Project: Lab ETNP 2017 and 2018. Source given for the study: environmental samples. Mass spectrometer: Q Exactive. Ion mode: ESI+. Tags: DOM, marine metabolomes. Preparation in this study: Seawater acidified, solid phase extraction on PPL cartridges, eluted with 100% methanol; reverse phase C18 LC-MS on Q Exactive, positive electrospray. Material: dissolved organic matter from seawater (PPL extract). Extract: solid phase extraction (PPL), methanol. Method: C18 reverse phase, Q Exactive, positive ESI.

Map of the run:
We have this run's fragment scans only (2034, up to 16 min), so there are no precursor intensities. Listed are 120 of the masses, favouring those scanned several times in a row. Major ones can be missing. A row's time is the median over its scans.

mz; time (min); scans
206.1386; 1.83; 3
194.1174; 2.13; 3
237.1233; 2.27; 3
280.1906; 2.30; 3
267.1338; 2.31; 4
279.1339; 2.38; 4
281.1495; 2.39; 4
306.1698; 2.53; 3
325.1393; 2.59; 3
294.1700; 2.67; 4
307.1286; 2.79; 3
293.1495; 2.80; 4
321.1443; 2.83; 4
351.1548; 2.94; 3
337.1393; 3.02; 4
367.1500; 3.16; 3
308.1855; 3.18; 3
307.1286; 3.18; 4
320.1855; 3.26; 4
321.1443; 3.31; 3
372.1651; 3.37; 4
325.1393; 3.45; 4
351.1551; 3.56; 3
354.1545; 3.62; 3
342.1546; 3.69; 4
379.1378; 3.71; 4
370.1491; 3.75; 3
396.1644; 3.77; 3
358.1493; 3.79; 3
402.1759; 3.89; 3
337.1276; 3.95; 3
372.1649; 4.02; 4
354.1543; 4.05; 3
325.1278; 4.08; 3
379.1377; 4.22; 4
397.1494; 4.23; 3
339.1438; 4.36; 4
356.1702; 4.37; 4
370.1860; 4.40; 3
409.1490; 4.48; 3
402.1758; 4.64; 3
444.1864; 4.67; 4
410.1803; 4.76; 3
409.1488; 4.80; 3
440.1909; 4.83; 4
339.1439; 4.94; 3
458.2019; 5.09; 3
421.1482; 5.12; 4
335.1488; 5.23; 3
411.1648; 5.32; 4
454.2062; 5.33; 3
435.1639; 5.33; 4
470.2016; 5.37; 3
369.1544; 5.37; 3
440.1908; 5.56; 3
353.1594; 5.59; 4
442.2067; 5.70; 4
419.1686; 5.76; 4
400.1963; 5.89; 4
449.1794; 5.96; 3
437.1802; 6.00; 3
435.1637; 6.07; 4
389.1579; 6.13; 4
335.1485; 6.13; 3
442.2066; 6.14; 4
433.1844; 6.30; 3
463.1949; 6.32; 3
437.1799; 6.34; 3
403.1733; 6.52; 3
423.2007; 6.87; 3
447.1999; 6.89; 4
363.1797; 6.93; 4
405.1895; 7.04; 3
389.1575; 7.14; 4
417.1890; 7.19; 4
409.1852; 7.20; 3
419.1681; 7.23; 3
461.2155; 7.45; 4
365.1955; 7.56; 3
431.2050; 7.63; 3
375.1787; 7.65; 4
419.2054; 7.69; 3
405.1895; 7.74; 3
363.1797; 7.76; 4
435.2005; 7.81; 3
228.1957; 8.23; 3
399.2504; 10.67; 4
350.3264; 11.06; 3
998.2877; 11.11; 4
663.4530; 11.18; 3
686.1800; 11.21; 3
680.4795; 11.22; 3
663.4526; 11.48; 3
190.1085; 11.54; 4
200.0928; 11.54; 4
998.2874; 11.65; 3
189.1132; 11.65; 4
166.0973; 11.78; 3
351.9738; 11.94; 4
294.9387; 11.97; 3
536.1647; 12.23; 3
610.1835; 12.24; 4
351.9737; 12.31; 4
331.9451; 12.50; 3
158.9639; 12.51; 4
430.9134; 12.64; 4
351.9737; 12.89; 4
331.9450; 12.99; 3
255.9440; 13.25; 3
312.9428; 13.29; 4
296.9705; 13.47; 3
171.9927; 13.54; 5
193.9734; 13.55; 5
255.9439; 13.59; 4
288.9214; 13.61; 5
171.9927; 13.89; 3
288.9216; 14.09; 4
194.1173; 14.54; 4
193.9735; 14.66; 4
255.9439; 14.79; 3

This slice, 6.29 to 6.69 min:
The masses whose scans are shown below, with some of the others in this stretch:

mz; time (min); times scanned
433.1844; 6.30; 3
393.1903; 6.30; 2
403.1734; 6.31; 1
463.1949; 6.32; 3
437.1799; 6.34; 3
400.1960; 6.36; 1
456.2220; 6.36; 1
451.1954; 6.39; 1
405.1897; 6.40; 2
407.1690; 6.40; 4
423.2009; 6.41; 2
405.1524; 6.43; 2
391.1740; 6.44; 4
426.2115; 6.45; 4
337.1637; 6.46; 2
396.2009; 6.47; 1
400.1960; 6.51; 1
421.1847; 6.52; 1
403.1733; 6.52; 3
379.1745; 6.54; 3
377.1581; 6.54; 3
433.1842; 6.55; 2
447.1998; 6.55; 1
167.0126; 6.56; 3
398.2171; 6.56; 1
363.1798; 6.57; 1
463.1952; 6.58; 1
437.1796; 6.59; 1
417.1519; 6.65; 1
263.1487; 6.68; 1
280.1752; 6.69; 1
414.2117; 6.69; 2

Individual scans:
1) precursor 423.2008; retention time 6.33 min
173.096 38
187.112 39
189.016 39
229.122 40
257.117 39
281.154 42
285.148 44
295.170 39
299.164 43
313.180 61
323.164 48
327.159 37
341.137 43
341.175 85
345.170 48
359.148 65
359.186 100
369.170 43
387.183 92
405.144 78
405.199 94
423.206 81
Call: Composition C22H31O8+; not identified further. This ion alone may not settle the call. (p = 0.93).
Peaks:
- 423.206 = C22H31O8+ precursor
- 369.170 = C22H25O5+ loss of 3 H2O
- 359.186 = C21H27O5+ loss of CH2O2 + H2O
- 359.148 = C20H23O6+
- 345.170 = C20H25O5+ loss of C2H6O3
- 341.175 = C21H25O4+
- 341.137 = C20H21O5+
- 327.159 = C20H23O4+
- 323.164 = C21H23O3+
- 313.180 = C20H25O3+ loss of C2H6O5
- 299.164 = C19H23O3+ loss of C3H8O5
- 295.170 = C20H23O2+
- 285.148 = C18H21O3+ loss of C4H10O5
- 281.154 = C19H21O2+
- 257.117 = C16H17O3+ loss of C6H14O5
- 229.122 = C15H17O2+ loss of C7H14O6
- 187.112 = C13H15O+
- 173.096 = C12H13O+

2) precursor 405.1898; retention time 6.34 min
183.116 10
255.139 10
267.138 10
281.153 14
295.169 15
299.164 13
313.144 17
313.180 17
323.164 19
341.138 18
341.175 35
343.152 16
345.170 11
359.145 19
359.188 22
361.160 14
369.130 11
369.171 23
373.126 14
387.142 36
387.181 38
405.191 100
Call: C22H29O7+; most likely C22H28O7 as [M+H]+. No structure assigned. (p = 0.83).
Peaks:
- 405.191 = C22H29O7+ precursor
- 387.181 = C22H27O6+ loss of H2O
- 345.170 = C20H25O5+ loss of C2H4O2
- 341.175 = C21H25O4+ loss of CH2O2 + H2O
- 341.138 = C20H21O5+
- 323.164 = C21H23O3+
- 313.180 = C20H25O3+ loss of C2H4O4
- 313.144 = C19H21O4+ loss of C3H8O3
- 299.164 = C19H23O3+ loss of C3H6O4
- 295.169 = C20H23O2+ loss of C2H6O5
- 281.153 = C19H21O2+ loss of C3H8O5
- 267.138 = C18H19O2+ loss of C4H10O5
- 183.116 = C14H15+

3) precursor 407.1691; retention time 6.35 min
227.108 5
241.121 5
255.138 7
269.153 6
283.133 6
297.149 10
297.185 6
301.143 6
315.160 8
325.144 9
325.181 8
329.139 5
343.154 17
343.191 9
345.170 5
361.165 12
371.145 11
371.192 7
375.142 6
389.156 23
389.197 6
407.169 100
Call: C21H27O8+; most likely C21H26O8 as [M+H]+. No structure assigned. (p = 0.83).
Peaks:
- 407.169 = C21H27O8+ precursor
- 361.165 = C20H25O6+ loss of CH2O2
- 345.170 = C20H25O5+ loss of CH2O3
- 343.154 = C20H23O5+ loss of CH2O2 + H2O
- 329.139 = C19H21O5+ loss of C2H6O3
- 325.144 = C20H21O4+
- 315.160 = C19H23O4+ loss of C2H4O4
- 301.143 = C18H21O4+ loss of C3H6O4
- 297.149 = C19H21O3+ loss of C2H6O5
- 283.133 = C18H19O3+ loss of C3H8O5
- 269.153 = C18H21O2+ loss of C3H6O6
- 255.138 = C17H19O2+ loss of C4H8O6
- 241.121 = C16H17O2+ loss of C5H10O6

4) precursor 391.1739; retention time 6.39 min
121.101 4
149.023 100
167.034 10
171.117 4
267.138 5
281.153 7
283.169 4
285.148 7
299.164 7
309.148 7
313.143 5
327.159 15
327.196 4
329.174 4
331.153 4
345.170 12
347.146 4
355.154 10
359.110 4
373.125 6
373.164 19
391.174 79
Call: C21H27O7+; most likely C21H26O7 as [M+H]+. No structure assigned. (p = 0.81).
Peaks:
- 391.174 = C21H27O7+ precursor
- 373.164 = C21H25O6+ loss of H2O
- 355.154 = C21H23O5+ loss of 2 H2O
- 345.170 = C20H25O5+ loss of CH2O2
- 329.174 = C20H25O4+ loss of CH2O3
- 327.159 = C20H23O4+ loss of CH2O2 + H2O
- 313.143 = C19H21O4+ loss of C2H6O3
- 309.148 = C20H21O3+
- 299.164 = C19H23O3+ loss of C2H4O4
- 285.148 = C18H21O3+ loss of C3H6O4
- 283.169 = C19H23O2+ loss of C2H4O5
- 281.153 = C19H21O2+ loss of C2H6O5
- 267.138 = C18H19O2+ loss of C3H8O5
- 171.117 = C13H15+
- 167.034 = C8H7O4+
- 149.023 = C8H5O3+

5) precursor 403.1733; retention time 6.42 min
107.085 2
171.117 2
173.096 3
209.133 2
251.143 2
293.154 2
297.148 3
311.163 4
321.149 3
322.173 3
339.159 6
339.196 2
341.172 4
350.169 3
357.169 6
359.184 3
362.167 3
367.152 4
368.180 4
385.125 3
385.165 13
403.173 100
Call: Ion formula probably C22H27O7+. This scan alone may not settle the call. (p = 0.65).
Peaks:
- 403.173 = C22H27O7+ precursor
- 385.165 = C22H25O6+ loss of H2O
- 357.169 = C21H25O5+ loss of CH2O2
- 339.159 = C21H23O4+ loss of CH2O2 + H2O
- 321.149 = C21H21O3+
- 311.163 = C20H23O3+ loss of C2H4O4
- 297.148 = C19H21O3+ loss of C3H6O4
- 293.154 = C20H21O2+ loss of C2H6O5
- 251.143 = C18H19O+ loss of C4H8O6
- 209.133 = C16H17+ loss of C6H10O7
- 173.096 = C12H13O+
- 171.117 = C13H15+
- 107.085 = C8H11+

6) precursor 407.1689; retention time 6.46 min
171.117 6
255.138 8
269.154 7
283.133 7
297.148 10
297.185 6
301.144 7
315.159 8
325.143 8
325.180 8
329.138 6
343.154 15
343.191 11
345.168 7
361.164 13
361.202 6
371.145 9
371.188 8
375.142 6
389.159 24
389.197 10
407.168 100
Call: C21H27O8+; most likely C21H26O8 as [M+H]+. No structure assigned. (p = 0.83).
Peaks:
- 407.168 = C21H27O8+ precursor
- 389.159 = C21H25O7+ loss of H2O
- 361.164 = C20H25O6+ loss of CH2O2
- 343.154 = C20H23O5+ loss of CH2O2 + H2O
- 329.138 = C19H21O5+ loss of C2H6O3
- 325.143 = C20H21O4+
- 315.159 = C19H23O4+ loss of C2H4O4
- 301.144 = C18H21O4+ loss of C3H6O4
- 297.148 = C19H21O3+ loss of C2H6O5
- 283.133 = C18H19O3+ loss of C3H8O5
- 269.154 = C18H21O2+ loss of C3H6O6
- 255.138 = C17H19O2+ loss of C4H8O6
- 171.117 = C13H15+

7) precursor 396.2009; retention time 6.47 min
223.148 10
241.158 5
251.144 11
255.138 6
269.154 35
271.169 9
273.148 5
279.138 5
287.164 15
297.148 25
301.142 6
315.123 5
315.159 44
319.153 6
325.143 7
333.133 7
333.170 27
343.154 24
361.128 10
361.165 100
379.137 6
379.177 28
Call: C20H30NO7+; most likely C20H26O7 as [M+NH4]+. No structure assigned. (p = 0.95).
Peaks:
- 361.165 = C20H25O6+ loss of H2O + NH3
- 343.154 = C20H23O5+ loss of 2 H2O + NH3
- 333.170 = C19H25O5+ loss of CH5NO2
- 333.133 = C18H21O6+
- 325.143 = C20H21O4+
- 319.153 = C18H23O5+ loss of C2H7NO2
- 315.159 = C19H23O4+
- 315.123 = C18H19O5+
- 301.142 = C18H21O4+
- 297.148 = C19H21O3+
- 287.164 = C18H23O3+ loss of C2H7NO4
- 279.138 = C19H19O2+
- 273.148 = C17H21O3+ loss of C3H9NO4
- 271.169 = C18H23O2+ loss of C2H7NO5
- 269.154 = C18H21O2+
- 255.138 = C17H19O2+
- 251.144 = C18H19O+
- 241.158 = C17H21O+ loss of C3H9NO6
- 223.148 = C17H19+

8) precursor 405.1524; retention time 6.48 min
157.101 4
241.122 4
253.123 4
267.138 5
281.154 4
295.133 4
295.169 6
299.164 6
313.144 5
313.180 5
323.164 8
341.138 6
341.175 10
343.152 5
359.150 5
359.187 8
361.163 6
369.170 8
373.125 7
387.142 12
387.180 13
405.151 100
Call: Precursor loses H2O to 387.142, CO2 to 361.163, CH2O2 + H2O to 341.138. Fragments with one fitting formula: 157.101 C12H13+.

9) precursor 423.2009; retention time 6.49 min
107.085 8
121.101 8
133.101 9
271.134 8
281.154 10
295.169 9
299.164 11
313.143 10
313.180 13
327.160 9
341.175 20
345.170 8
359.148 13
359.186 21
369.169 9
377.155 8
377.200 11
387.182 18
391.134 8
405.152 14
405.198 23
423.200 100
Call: Composition C22H31O8+; not identified further. This ion alone may not settle the call. (p = 0.97).
Peaks:
- 423.200 = C22H31O8+ precursor
- 369.169 = C22H25O5+ loss of 3 H2O
- 359.186 = C21H27O5+ loss of CH2O2 + H2O
- 359.148 = C20H23O6+
- 345.170 = C20H25O5+ loss of C2H6O3
- 341.175 = C21H25O4+
- 327.160 = C20H23O4+
- 313.180 = C20H25O3+ loss of C2H6O5
- 313.143 = C19H21O4+
- 299.164 = C19H23O3+ loss of C3H8O5
- 295.169 = C20H23O2+
- 281.154 = C19H21O2+
- 271.134 = C17H19O3+ loss of C5H12O5
- 133.101 = C10H13+
- 121.101 = C9H13+
- 107.085 = C8H11+

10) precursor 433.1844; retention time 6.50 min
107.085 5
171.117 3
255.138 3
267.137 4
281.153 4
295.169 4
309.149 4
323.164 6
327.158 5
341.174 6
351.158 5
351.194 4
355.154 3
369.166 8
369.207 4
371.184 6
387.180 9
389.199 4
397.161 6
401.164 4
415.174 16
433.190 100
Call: Precursor loses H2O to 415.174. Fragments with one fitting formula: 171.117 C13H15+, 107.085 C8H11+.

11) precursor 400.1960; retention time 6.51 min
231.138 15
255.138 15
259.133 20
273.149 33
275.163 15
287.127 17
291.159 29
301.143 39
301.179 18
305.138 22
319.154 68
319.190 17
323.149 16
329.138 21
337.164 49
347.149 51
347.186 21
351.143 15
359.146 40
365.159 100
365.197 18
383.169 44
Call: C19H30NO8+; most likely C19H26O8 as [M+NH4]+. No structure assigned. (p = 0.95).
Peaks:
- 383.169 = C19H27O8+ loss of NH3
- 365.159 = C19H25O7+ loss of H2O + NH3
- 351.143 = C18H23O7+
- 347.149 = C19H23O6+ loss of 2 H2O + NH3
- 337.164 = C18H25O6+ loss of CH5NO2
- 329.138 = C19H21O5+
- 323.149 = C17H23O6+ loss of C2H7NO2
- 319.154 = C18H23O5+
- 305.138 = C17H21O5+
- 301.143 = C18H21O4+
- 291.159 = C17H23O4+ loss of C2H7NO4
- 287.127 = C17H19O4+
- 275.163 = C17H23O3+ loss of C2H7NO5
- 273.149 = C17H21O3+
- 259.133 = C16H19O3+
- 255.138 = C17H19O2+
- 231.138 = C15H19O2+ loss of C4H11NO6

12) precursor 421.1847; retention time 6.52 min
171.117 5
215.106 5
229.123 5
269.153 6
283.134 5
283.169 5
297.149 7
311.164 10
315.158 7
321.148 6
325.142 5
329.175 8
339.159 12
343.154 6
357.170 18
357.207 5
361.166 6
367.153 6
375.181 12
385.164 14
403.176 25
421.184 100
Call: C22H29O8+; most likely C22H28O8 as [M+H]+. No structure assigned. (p = 0.89).
Peaks:
- 421.184 = C22H29O8+ precursor
- 403.176 = C22H27O7+ loss of H2O
- 385.164 = C22H25O6+ loss of 2 H2O
- 375.181 = C21H27O6+ loss of CH2O2
- 367.153 = C22H23O5+ loss of 3 H2O
- 357.170 = C21H25O5+ loss of CH2O2 + H2O
- 343.154 = C20H23O5+ loss of C2H6O3
- 339.159 = C21H23O4+
- 329.175 = C20H25O4+ loss of C2H4O4
- 321.148 = C21H21O3+
- 315.158 = C19H23O4+ loss of C3H6O4
- 311.164 = C20H23O3+ loss of C2H6O5
- 297.149 = C19H21O3+ loss of C3H8O5
- 283.169 = C19H23O2+ loss of C3H6O6
- 269.153 = C18H21O2+ loss of C4H8O6
- 215.106 = C14H15O2+
- 171.117 = C13H15+

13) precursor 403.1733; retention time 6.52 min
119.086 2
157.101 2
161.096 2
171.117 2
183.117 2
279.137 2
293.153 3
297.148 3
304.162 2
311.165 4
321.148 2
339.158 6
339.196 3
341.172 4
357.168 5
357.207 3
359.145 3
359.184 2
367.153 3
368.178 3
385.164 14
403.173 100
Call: Ion formula probably C22H27O7+. This scan alone may not settle the call. (p = 0.57).
Peaks:
- 403.173 = C22H27O7+ precursor
- 385.164 = C22H25O6+ loss of H2O
- 367.153 = C22H23O5+ loss of 2 H2O
- 359.184 = C21H27O5+ loss of CO2
- 357.168 = C21H25O5+ loss of CH2O2
- 339.158 = C21H23O4+ loss of CH2O2 + H2O
- 321.148 = C21H21O3+
- 311.165 = C20H23O3+ loss of C2H4O4
- 297.148 = C19H21O3+ loss of C3H6O4
- 293.153 = C20H21O2+ loss of C2H6O5
- 279.137 = C19H19O2+ loss of C3H8O5
- 183.117 = C14H15+
- 171.117 = C13H15+
- 161.096 = C11H13O+
- 157.101 = C12H13+
- 119.086 = C9H11+

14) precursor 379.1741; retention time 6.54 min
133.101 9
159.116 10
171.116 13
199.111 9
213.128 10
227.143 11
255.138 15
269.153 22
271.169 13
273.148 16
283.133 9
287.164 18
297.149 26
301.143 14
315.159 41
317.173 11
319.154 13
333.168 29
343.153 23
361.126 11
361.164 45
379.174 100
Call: Composition C20H27O7+; not identified further. (p = 1.00).
Peaks:
- 379.174 = C20H27O7+ precursor
- 361.164 = C20H25O6+ loss of H2O
- 343.153 = C20H23O5+ loss of 2 H2O
- 333.168 = C19H25O5+ loss of CH2O2
- 319.154 = C18H23O5+ loss of C2H4O2
- 315.159 = C19H23O4+ loss of CH2O2 + H2O
- 301.143 = C18H21O4+ loss of C2H6O3
- 297.149 = C19H21O3+
- 287.164 = C18H23O3+ loss of C2H4O4
- 283.133 = C18H19O3+
- 273.148 = C17H21O3+ loss of C3H6O4
- 271.169 = C18H23O2+ loss of C2H4O5
- 269.153 = C18H21O2+ loss of C2H6O5
- 255.138 = C17H19O2+ loss of C3H8O5
- 227.143 = C16H19O+ loss of C4H8O6
- 213.128 = C15H17O+ loss of C5H10O6
- 171.116 = C13H15+
- 159.116 = C12H15+
- 133.101 = C10H13+

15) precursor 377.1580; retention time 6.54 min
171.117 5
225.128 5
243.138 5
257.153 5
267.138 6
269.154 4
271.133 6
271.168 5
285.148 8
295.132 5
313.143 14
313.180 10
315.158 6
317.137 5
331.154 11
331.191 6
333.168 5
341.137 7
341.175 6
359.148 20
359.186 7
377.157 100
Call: Composition C20H25O7+; not identified further. (p = 1.00).
Peaks:
- 377.157 = C20H25O7+ precursor
- 359.148 = C20H23O6+ loss of H2O
- 341.137 = C20H21O5+ loss of 2 H2O
- 331.154 = C19H23O5+ loss of CH2O2
- 317.137 = C18H21O5+ loss of C2H4O2
- 313.143 = C19H21O4+ loss of CH2O2 + H2O
- 295.132 = C19H19O3+
- 285.148 = C18H21O3+ loss of C2H4O4
- 271.133 = C17H19O3+ loss of C3H6O4
- 269.154 = C18H21O2+ loss of C2H4O5
- 267.138 = C18H19O2+ loss of C2H6O5
- 257.153 = C17H21O2+ loss of C3H4O5
- 243.138 = C16H19O2+ loss of C4H6O5
- 225.128 = C16H17O+ loss of C4H8O6
- 171.117 = C13H15+

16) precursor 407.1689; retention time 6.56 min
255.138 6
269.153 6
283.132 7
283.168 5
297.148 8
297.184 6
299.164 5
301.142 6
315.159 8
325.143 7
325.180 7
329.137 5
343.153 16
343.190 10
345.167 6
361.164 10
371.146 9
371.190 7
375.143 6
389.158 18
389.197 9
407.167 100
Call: Precursor loses H2O to 389.158, CH4O to 375.143, CH2O2 to 361.164, CH2O2 + H2O to 343.153. Candidate ion formulas, none certain: C21H27O8+ 0.85. Top candidate: [M+H]+ of C21H26O8. If C21H27O8+: fragment formulas: 389.158 C21H25O7+, 375.143 C20H23O7+, 361.164 C20H25O6+, 343.153 C20H23O5+, 329.137 C19H21O5+, 325.143 C20H21O4+, 315.159 C19H23O4+, 301.142 C18H21O4+, 299.164 C19H23O3+, 297.148 C19H21O3+, 283.168 C19H23O2+, 283.132 C18H19O3+, 269.153 C18H21O2+, 255.138 C17H19O2+.

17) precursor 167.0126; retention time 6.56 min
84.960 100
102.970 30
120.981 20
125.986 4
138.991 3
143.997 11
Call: Reads as inorganic or metal-containing ion. (p = 0.80)

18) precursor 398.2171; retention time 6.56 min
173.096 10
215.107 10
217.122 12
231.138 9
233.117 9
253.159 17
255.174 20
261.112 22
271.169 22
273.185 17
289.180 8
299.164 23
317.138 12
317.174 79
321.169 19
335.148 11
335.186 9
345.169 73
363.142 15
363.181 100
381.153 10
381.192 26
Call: C20H32NO7+; most likely C20H28O7 as [M+NH4]+. No structure assigned. (p = 0.99).
Peaks:
- 381.192 = C20H29O7+ loss of NH3
- 363.181 = C20H27O6+ loss of H2O + NH3
- 345.169 = C20H25O5+ loss of 2 H2O + NH3
- 335.186 = C19H27O5+ loss of CH5NO2
- 335.148 = C18H23O6+
- 321.169 = C18H25O5+ loss of C2H7NO2
- 317.174 = C19H25O4+
- 317.138 = C18H21O5+
- 299.164 = C19H23O3+
- 289.180 = C18H25O3+ loss of C2H7NO4
- 273.185 = C18H25O2+ loss of C2H7NO5
- 271.169 = C18H23O2+
- 255.174 = C18H23O+
- 253.159 = C18H21O+
- 233.117 = C14H17O3+ loss of C6H15NO4
- 231.138 = C15H19O2+ loss of C5H13NO5
- 217.122 = C14H17O2+ loss of C6H15NO5
- 215.107 = C14H15O2+
- 173.096 = C12H13O+

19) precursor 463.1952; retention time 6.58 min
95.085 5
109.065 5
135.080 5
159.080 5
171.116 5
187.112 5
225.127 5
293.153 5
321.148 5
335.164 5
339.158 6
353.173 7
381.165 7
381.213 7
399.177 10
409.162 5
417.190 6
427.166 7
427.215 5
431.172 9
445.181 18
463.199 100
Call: Precursor loses CH2O2 to 417.190. Fragments with one fitting formula: 171.116 C13H15+, 135.080 C9H11O+, 109.065 C7H9O+, 95.085 C7H11+.

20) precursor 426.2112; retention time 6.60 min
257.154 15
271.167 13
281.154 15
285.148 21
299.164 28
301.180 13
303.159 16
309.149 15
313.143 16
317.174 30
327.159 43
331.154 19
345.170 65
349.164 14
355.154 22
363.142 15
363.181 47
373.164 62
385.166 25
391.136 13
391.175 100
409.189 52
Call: C21H32NO8+; most likely C21H28O8 as [M+NH4]+. No structure assigned. (p = 0.95).
Peaks:
- 391.175 = C21H27O7+ loss of H2O + NH3
- 373.164 = C21H25O6+ loss of 2 H2O + NH3
- 363.181 = C20H27O6+ loss of CH5NO2
- 355.154 = C21H23O5+
- 349.164 = C19H25O6+ loss of C2H7NO2
- 345.170 = C20H25O5+
- 331.154 = C19H23O5+
- 327.159 = C20H23O4+
- 317.174 = C19H25O4+ loss of C2H7NO4
- 313.143 = C19H21O4+
- 309.149 = C20H21O3+
- 303.159 = C18H23O4+ loss of C3H9NO4
- 301.180 = C19H25O3+ loss of C2H7NO5
- 299.164 = C19H23O3+
- 285.148 = C18H21O3+
- 281.154 = C19H21O2+
- 257.154 = C17H21O2+ loss of C4H11NO6

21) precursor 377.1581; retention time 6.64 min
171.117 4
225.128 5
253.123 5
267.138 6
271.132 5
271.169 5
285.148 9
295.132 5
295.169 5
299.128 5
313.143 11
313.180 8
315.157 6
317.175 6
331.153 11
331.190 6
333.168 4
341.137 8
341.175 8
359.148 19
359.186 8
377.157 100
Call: Precursor loses H2O to 359.148, 2 H2O to 341.137, CH2O2 to 331.153, CH2O2 + H2O to 313.143. Candidate ion formulas, none certain: C20H25O7+ 0.82; C15H26ClN4O5+ 0.08. If C20H25O7+: fragment formulas: 359.148 C20H23O6+, 341.137 C20H21O5+, 331.153 C19H23O5+, 313.143 C19H21O4+, 299.128 C18H19O4+, 295.132 C19H19O3+, 285.148 C18H21O3+, 271.169 C18H23O2+, 271.132 C17H19O3+, 267.138 C18H19O2+, 253.123 C17H17O2+, 225.128 C16H17O+, 171.117 C13H15+.

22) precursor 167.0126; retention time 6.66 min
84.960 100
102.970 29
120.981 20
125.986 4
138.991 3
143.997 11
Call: Reads as inorganic or metal-containing ion. (p = 0.80)

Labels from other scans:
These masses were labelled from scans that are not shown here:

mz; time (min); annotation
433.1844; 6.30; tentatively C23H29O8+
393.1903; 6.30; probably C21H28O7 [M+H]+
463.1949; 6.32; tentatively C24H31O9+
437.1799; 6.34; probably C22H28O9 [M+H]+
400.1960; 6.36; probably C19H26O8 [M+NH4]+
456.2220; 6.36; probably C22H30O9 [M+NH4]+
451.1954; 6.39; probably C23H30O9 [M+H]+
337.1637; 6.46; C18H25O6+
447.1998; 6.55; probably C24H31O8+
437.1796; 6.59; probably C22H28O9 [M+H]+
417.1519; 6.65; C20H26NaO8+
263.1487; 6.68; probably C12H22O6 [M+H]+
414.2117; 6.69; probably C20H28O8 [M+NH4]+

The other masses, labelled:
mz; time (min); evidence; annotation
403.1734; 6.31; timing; probably [M+H-2H2O]+ of the molecule that gives 456.2220 (C22H30O9)
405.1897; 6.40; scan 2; probably C22H28O7 [M+H]+
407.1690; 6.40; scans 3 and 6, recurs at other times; probably C21H26O8 [M+H]+ (perhaps background, or a peak's tail)
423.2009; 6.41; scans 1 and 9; probably C22H31O8+
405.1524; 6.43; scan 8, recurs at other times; no label (perhaps background, or a peak's tail)
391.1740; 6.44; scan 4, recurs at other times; probably C21H26O7 [M+H]+ (perhaps background, or a peak's tail)
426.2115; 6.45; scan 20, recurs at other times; probably C21H28O8 [M+NH4]+ (perhaps background, or a peak's tail)
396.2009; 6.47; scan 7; probably C20H26O7 [M+NH4]+
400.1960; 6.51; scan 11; probably C19H26O8 [M+NH4]+
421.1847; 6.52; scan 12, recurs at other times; probably C22H28O8 [M+H]+ (perhaps background, or a peak's tail)
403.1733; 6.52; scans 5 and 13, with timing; tentatively C22H27O7+, though it may just be [M+Na]+ of the molecule that gives 398.2171 (C20H28O7)
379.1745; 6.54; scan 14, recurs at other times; C20H27O7+ (perhaps background, or a peak's tail)
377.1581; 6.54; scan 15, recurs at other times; C20H25O7+ (perhaps background, or a peak's tail)
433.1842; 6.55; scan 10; no label
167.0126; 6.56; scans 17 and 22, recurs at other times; probably an inorganic or metal-containing ion (perhaps background, or a peak's tail)
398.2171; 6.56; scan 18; probably C20H28O7 [M+NH4]+
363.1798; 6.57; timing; probably [M+H-H2O]+ of the molecule that gives 398.2171 (C20H28O7)
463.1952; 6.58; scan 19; no label
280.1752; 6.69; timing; probably [M+NH4]+ of the molecule that gives 263.1487 (C12H22O6)

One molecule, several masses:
- At 6.36 min, 2 masses probably come from one molecule, C22H30O9: 456.2220 [M+NH4]+ and 403.1734 [M+H-2H2O]+.
- At 6.56 min, 2 masses probably come from one molecule, C20H28O7: 398.2171 [M+NH4]+ and 363.1798 [M+H-H2O]+.
- At 6.68 min, 2 masses probably come from one molecule, C12H22O6: 263.1487 [M+H]+ and 280.1752 [M+NH4]+.